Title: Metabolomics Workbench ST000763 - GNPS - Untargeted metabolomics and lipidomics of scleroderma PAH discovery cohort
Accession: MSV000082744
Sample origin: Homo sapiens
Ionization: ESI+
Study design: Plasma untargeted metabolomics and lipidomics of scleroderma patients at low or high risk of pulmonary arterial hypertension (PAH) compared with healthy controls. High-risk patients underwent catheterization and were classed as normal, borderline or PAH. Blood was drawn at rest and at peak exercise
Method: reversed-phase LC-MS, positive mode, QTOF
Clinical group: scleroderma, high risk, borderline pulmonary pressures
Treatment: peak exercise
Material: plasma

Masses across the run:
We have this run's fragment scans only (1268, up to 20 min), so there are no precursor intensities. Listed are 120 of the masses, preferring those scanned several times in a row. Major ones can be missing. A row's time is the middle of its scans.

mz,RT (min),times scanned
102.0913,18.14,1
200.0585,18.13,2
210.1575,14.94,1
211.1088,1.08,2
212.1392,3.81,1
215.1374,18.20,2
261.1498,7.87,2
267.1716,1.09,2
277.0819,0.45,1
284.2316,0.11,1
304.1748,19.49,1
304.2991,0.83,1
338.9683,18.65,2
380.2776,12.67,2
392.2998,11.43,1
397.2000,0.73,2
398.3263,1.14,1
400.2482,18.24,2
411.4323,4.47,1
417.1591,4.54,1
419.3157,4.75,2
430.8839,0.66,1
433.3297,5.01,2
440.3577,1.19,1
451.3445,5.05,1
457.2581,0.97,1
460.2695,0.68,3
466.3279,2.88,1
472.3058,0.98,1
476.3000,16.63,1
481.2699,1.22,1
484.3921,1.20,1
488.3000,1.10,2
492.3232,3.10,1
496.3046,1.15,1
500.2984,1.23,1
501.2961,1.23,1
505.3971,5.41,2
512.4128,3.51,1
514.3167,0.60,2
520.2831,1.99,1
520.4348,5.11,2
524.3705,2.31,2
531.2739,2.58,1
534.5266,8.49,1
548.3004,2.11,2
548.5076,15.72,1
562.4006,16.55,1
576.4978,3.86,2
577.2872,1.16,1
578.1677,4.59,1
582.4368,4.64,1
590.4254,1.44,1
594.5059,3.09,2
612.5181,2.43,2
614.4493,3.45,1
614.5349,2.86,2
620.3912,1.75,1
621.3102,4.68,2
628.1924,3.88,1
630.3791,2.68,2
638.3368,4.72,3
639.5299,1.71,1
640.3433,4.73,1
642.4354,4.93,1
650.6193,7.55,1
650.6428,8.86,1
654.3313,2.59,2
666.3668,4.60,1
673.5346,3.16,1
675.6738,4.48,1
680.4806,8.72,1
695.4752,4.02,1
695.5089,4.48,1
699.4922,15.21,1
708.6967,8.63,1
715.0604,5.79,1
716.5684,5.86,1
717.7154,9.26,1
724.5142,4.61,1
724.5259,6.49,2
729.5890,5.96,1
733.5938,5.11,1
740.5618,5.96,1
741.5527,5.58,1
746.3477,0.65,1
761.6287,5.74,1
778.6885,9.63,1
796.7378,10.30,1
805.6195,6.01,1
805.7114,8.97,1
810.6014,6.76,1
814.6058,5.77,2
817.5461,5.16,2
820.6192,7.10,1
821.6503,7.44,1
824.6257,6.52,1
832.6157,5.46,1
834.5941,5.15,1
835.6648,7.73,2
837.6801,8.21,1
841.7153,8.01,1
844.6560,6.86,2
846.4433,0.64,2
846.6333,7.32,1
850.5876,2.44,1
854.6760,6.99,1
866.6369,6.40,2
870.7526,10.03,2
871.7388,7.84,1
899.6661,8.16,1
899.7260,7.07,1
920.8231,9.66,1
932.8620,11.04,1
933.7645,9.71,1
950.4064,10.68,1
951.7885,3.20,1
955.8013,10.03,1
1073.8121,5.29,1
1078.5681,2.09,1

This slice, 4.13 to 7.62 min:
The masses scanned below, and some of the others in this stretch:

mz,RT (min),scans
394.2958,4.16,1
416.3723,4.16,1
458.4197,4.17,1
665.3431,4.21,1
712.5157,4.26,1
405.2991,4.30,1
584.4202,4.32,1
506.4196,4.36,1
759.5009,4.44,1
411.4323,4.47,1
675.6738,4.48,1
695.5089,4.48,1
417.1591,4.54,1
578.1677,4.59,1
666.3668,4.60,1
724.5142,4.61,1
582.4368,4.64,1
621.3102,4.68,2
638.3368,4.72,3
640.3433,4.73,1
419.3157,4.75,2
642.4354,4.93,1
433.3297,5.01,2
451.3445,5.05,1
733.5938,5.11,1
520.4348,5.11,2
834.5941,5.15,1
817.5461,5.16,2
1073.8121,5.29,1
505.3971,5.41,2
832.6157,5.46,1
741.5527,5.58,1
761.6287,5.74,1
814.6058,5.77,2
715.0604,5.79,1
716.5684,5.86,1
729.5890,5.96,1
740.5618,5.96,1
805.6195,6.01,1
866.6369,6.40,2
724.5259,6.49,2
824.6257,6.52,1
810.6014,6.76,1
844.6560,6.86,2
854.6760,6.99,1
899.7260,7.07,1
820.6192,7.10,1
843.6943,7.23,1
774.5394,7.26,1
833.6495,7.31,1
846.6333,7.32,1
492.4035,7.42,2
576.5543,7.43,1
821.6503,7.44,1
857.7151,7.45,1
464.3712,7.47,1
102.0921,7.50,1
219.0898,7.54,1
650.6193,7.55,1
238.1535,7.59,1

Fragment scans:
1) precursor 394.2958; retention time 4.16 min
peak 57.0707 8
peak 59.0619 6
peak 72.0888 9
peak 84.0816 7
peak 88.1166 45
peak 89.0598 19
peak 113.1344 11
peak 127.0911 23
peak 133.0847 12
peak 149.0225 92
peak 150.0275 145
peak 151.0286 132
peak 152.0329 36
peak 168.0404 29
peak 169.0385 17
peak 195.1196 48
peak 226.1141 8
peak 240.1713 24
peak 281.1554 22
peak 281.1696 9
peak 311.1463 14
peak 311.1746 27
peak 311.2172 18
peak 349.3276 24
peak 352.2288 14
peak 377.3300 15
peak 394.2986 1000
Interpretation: Low-mass fragments fit 89.0598 C4H9O2+, 57.0707 C4H9+.

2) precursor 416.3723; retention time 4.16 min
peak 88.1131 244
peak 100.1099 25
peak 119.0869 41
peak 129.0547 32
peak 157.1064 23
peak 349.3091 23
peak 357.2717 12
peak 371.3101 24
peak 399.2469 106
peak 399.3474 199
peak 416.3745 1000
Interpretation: Losses from the precursor: NH3 to 399.3474. Best ion formula, uncertain: C24H50NO4+. A better scan would help confirm this. Estimated probability 0.89.

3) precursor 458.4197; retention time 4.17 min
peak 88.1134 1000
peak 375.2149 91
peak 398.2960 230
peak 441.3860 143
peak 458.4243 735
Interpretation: Low-mass fragments fit 88.1134 C5H14N+. Tentative formulas, best first: C27H56NO4+ 0.22.

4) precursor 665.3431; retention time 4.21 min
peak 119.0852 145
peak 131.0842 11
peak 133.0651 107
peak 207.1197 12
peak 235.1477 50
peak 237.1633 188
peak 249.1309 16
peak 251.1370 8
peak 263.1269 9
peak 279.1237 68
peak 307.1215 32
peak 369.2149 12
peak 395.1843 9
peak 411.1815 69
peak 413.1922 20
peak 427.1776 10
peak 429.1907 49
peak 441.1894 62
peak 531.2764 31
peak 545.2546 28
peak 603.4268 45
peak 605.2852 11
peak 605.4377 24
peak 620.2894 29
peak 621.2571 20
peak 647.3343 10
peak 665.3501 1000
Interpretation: Losses from the precursor: C2H7N to 620.2894. Low-mass fragments fit 119.0852 C9H11+. Tentative formulas, best first: C37H49N2O9+ 0.18.

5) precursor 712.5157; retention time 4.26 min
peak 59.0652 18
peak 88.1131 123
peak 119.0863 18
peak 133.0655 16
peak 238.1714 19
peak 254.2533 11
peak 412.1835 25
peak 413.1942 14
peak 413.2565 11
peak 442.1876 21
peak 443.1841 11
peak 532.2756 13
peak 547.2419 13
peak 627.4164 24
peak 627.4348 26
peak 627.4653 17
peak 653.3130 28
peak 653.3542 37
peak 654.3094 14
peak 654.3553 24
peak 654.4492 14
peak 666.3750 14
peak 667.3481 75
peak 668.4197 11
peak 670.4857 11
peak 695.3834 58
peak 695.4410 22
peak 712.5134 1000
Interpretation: Low-mass fragments fit 119.0863 C9H11+, 88.1131 C5H14N+.

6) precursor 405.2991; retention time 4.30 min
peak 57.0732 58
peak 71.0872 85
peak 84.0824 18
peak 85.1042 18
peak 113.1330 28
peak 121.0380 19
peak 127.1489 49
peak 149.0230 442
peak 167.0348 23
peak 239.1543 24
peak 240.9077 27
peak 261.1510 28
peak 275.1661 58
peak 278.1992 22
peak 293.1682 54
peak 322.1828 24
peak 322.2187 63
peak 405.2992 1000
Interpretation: Likely formula C25H40O4 ([M+H]+, ion C25H41O4+). A better scan would help confirm this. Estimated probability 0.90.
Possible structures for C25H40O4 [M+H]+ (probability):
  12% CC(C)CCCCCCOC(=O)c1ccccc1C(=O)OCCCCCC(C)C
  5% 2-O-nonyl 1-O-octyl benzene-1,2-dicarboxylate, CCCCCCCCCOC(=O)c1ccccc1C(=O)OCCCCCCCC
  4% 2-O-nonan-2-yl 1-O-octyl benzene-1,2-dicarboxylate, CCCCCCCCOC(=O)c1ccccc1C(=O)OC(C)CCCCCCC
  4% 2-O-(6-methylheptyl) 1-O-nonyl benzene-1,2-dicarboxylate, CCCCCCCCCOC(=O)c1ccccc1C(=O)OCCCCCC(C)C
  75% not listed

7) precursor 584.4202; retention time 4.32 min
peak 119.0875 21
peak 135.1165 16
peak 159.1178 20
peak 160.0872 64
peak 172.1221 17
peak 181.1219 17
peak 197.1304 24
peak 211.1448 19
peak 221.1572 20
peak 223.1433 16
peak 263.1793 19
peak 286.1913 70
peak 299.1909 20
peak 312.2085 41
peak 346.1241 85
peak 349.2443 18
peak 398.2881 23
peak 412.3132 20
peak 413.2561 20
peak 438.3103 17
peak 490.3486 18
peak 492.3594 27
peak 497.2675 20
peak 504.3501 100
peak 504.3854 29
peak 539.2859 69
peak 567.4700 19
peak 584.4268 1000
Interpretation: Low-mass fragments fit 159.1178 C12H15+, 135.1165 C10H15+.

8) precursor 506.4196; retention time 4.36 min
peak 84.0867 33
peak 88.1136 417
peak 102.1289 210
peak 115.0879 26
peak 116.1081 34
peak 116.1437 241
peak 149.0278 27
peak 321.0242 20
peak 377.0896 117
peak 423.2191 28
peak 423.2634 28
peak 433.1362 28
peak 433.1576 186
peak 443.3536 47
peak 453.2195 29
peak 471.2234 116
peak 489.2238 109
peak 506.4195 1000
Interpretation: Low-mass fragments fit 116.1437 C7H18N+, 116.1081 C6H14NO+, 115.0879 C5H11N2O+, 102.1289 C6H16N+.

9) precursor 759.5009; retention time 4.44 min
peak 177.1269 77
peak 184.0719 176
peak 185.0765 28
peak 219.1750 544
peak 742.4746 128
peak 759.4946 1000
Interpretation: Losses from the precursor: NH3 to 742.4746.

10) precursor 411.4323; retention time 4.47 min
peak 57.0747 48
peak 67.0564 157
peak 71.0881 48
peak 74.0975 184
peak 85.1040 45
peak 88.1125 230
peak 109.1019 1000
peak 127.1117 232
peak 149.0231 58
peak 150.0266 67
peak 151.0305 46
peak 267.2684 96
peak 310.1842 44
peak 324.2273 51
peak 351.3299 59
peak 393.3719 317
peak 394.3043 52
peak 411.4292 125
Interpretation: Best ion formula, uncertain: C26H55N2O+. Estimated probability 0.77. Class: Fatty Acyls. A better scan would help confirm this.
Possible structures for C26H55N2O [M]+ (probability):
  26% dimethyl-[3-(octadecanoylamino)propyl]-propylazanium, CCCCCCCCCCCCCCCCCC(=O)NCCC[N+](C)(C)CCC
  11% diethyl-methyl-[3-(octadecanoylamino)propyl]azanium, CCCCCCCCCCCCCCCCCC(=O)NCCC[N+](C)(CC)CC
  3% CCCCCCCCCCCCCCCCCC(=O)NC(CC)[N+](C)(C)CCC (in silico)
  60% not listed

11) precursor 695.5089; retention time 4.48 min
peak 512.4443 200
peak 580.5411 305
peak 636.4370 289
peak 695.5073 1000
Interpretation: Losses from the precursor: C3H9N to 636.4370. Composition C37H73N2NaO6P+; not identified further. Estimated probability 0.98.

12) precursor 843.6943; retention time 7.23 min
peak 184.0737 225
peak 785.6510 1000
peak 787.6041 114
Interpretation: Likely the lipid PC O-40:3 (C48H92NO7P, [M+NH4]+). A better scan would help confirm this. Estimated probability 0.78.

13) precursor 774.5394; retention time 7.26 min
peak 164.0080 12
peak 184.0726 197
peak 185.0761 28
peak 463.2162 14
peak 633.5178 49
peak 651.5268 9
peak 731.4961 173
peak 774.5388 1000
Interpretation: Best ion formula, uncertain: C43H78NNaO7P+. Estimated probability 0.76. Class: Glycerophospholipids. A better scan would help confirm this.

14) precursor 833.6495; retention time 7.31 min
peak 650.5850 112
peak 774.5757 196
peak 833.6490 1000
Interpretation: Losses from the precursor: C3H9N to 774.5757. Lipid SM 42:3;O2 (C47H91N2O6P, [M+Na]+); chains and positions are not fixed. Estimated probability 0.97.

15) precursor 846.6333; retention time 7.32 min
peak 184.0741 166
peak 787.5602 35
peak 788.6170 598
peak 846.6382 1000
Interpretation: Best ion formula, uncertain: C48H90NNaO7P+. A better scan would help confirm this.

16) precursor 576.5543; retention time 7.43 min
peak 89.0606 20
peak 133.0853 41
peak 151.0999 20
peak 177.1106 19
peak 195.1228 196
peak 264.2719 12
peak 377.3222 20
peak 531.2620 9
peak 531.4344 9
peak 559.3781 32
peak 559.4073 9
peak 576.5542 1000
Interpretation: Best ion formula, uncertain: C34H74NO5+. A better scan would help confirm this. Estimated probability 0.73.
Possible structures for C34H70O5 [M+NH4]+ (probability):
  10% CCCCCCCCCCCCCCCCCCCCCCCCCCOCCOCCOCCOCCO (in silico)
  4% CCCCCCCCCCCCCOCCOCCOCCOCCOCCCCCCCCCCCCC
  86% not listed

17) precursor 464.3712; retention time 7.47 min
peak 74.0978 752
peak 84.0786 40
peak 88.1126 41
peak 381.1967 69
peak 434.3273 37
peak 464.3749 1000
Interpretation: Best ion formula, uncertain: C28H50NO4+. A better scan would help confirm this.

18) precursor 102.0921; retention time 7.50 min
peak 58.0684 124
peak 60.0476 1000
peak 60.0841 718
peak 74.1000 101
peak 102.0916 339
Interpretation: Best ion formula, uncertain: C5H12NO+.

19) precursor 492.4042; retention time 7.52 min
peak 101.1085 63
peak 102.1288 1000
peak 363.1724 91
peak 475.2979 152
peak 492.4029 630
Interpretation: Best ion formula, uncertain: C30H54NO4+. This spectrum alone may not be enough to confirm it. Estimated probability 0.71.

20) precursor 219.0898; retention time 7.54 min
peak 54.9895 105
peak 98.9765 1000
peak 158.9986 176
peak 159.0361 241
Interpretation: Likely metal adduct ion. Estimated probability 0.71.

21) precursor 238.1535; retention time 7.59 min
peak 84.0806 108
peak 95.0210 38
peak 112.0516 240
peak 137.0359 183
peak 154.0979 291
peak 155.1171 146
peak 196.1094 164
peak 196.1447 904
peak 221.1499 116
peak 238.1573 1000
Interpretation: Losses from the precursor: C2H2O to 196.1447. Fragment formulas: 196.1447 C10H18N3O+, 154.0979 C7H12N3O+, 112.0516 C4H6N3O+. Best ion formula, uncertain: C12H20N3O2+. Estimated probability 0.75.

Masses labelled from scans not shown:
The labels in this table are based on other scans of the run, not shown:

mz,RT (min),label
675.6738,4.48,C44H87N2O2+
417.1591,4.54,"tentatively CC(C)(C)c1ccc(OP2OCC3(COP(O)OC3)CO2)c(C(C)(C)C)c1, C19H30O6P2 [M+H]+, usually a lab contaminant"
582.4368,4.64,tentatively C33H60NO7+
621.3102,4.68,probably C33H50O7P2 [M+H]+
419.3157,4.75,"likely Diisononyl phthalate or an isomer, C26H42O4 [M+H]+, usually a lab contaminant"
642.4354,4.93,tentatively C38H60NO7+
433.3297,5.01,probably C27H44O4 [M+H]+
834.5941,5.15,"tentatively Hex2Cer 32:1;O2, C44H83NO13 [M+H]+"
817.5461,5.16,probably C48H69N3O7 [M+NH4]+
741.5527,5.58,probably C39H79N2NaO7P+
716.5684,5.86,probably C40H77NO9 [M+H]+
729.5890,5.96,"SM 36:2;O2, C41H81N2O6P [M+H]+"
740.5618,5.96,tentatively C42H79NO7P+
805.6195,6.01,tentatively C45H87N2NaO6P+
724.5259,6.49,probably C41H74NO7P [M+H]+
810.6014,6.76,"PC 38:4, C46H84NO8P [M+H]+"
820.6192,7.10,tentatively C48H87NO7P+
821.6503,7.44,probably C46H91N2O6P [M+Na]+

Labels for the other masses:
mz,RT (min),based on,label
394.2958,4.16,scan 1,no label
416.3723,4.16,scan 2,tentatively C24H50NO4+
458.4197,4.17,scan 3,no label
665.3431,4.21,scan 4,no label
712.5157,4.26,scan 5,no label
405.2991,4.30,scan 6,probably C25H40O4 [M+H]+
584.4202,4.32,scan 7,no label
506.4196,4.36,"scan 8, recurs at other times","no label (perhaps background, or a peak's tail)"
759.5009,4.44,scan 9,no label
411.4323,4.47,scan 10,tentatively C26H55N2O+
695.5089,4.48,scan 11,C37H73N2NaO6P+
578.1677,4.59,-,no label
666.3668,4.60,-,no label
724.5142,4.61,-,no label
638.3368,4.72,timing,probably [M+NH4]+ of the molecule that gives 621.3102 (C33H50O7P2)
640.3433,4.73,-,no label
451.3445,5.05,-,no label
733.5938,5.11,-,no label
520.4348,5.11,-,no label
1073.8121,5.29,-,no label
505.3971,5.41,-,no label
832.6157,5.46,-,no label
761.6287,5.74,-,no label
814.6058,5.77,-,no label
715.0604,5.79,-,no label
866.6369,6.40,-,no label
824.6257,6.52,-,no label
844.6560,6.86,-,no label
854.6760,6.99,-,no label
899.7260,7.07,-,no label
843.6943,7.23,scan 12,"likely PC O-40:3, C48H92NO7P [M+NH4]+"
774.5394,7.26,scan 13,tentatively C43H78NNaO7P+
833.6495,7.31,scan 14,"SM 42:3;O2, C47H91N2O6P [M+Na]+"
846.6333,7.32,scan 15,tentatively C48H90NNaO7P+
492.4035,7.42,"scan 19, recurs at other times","tentatively C30H54NO4+ (perhaps background, or a peak's tail)"
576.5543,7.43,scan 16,tentatively C34H74NO5+
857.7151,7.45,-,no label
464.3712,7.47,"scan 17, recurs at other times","tentatively C28H50NO4+ (perhaps background, or a peak's tail)"
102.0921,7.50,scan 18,tentatively C5H12NO+
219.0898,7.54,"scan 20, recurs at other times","probably a metal adduct ion (perhaps background, or a peak's tail)"
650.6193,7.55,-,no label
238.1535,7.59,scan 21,tentatively C12H20N3O2+

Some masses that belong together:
- At 4.68 min, 2 masses probably come from one molecule, C33H50O7P2: 621.3102 [M+H]+ and 638.3368 [M+NH4]+.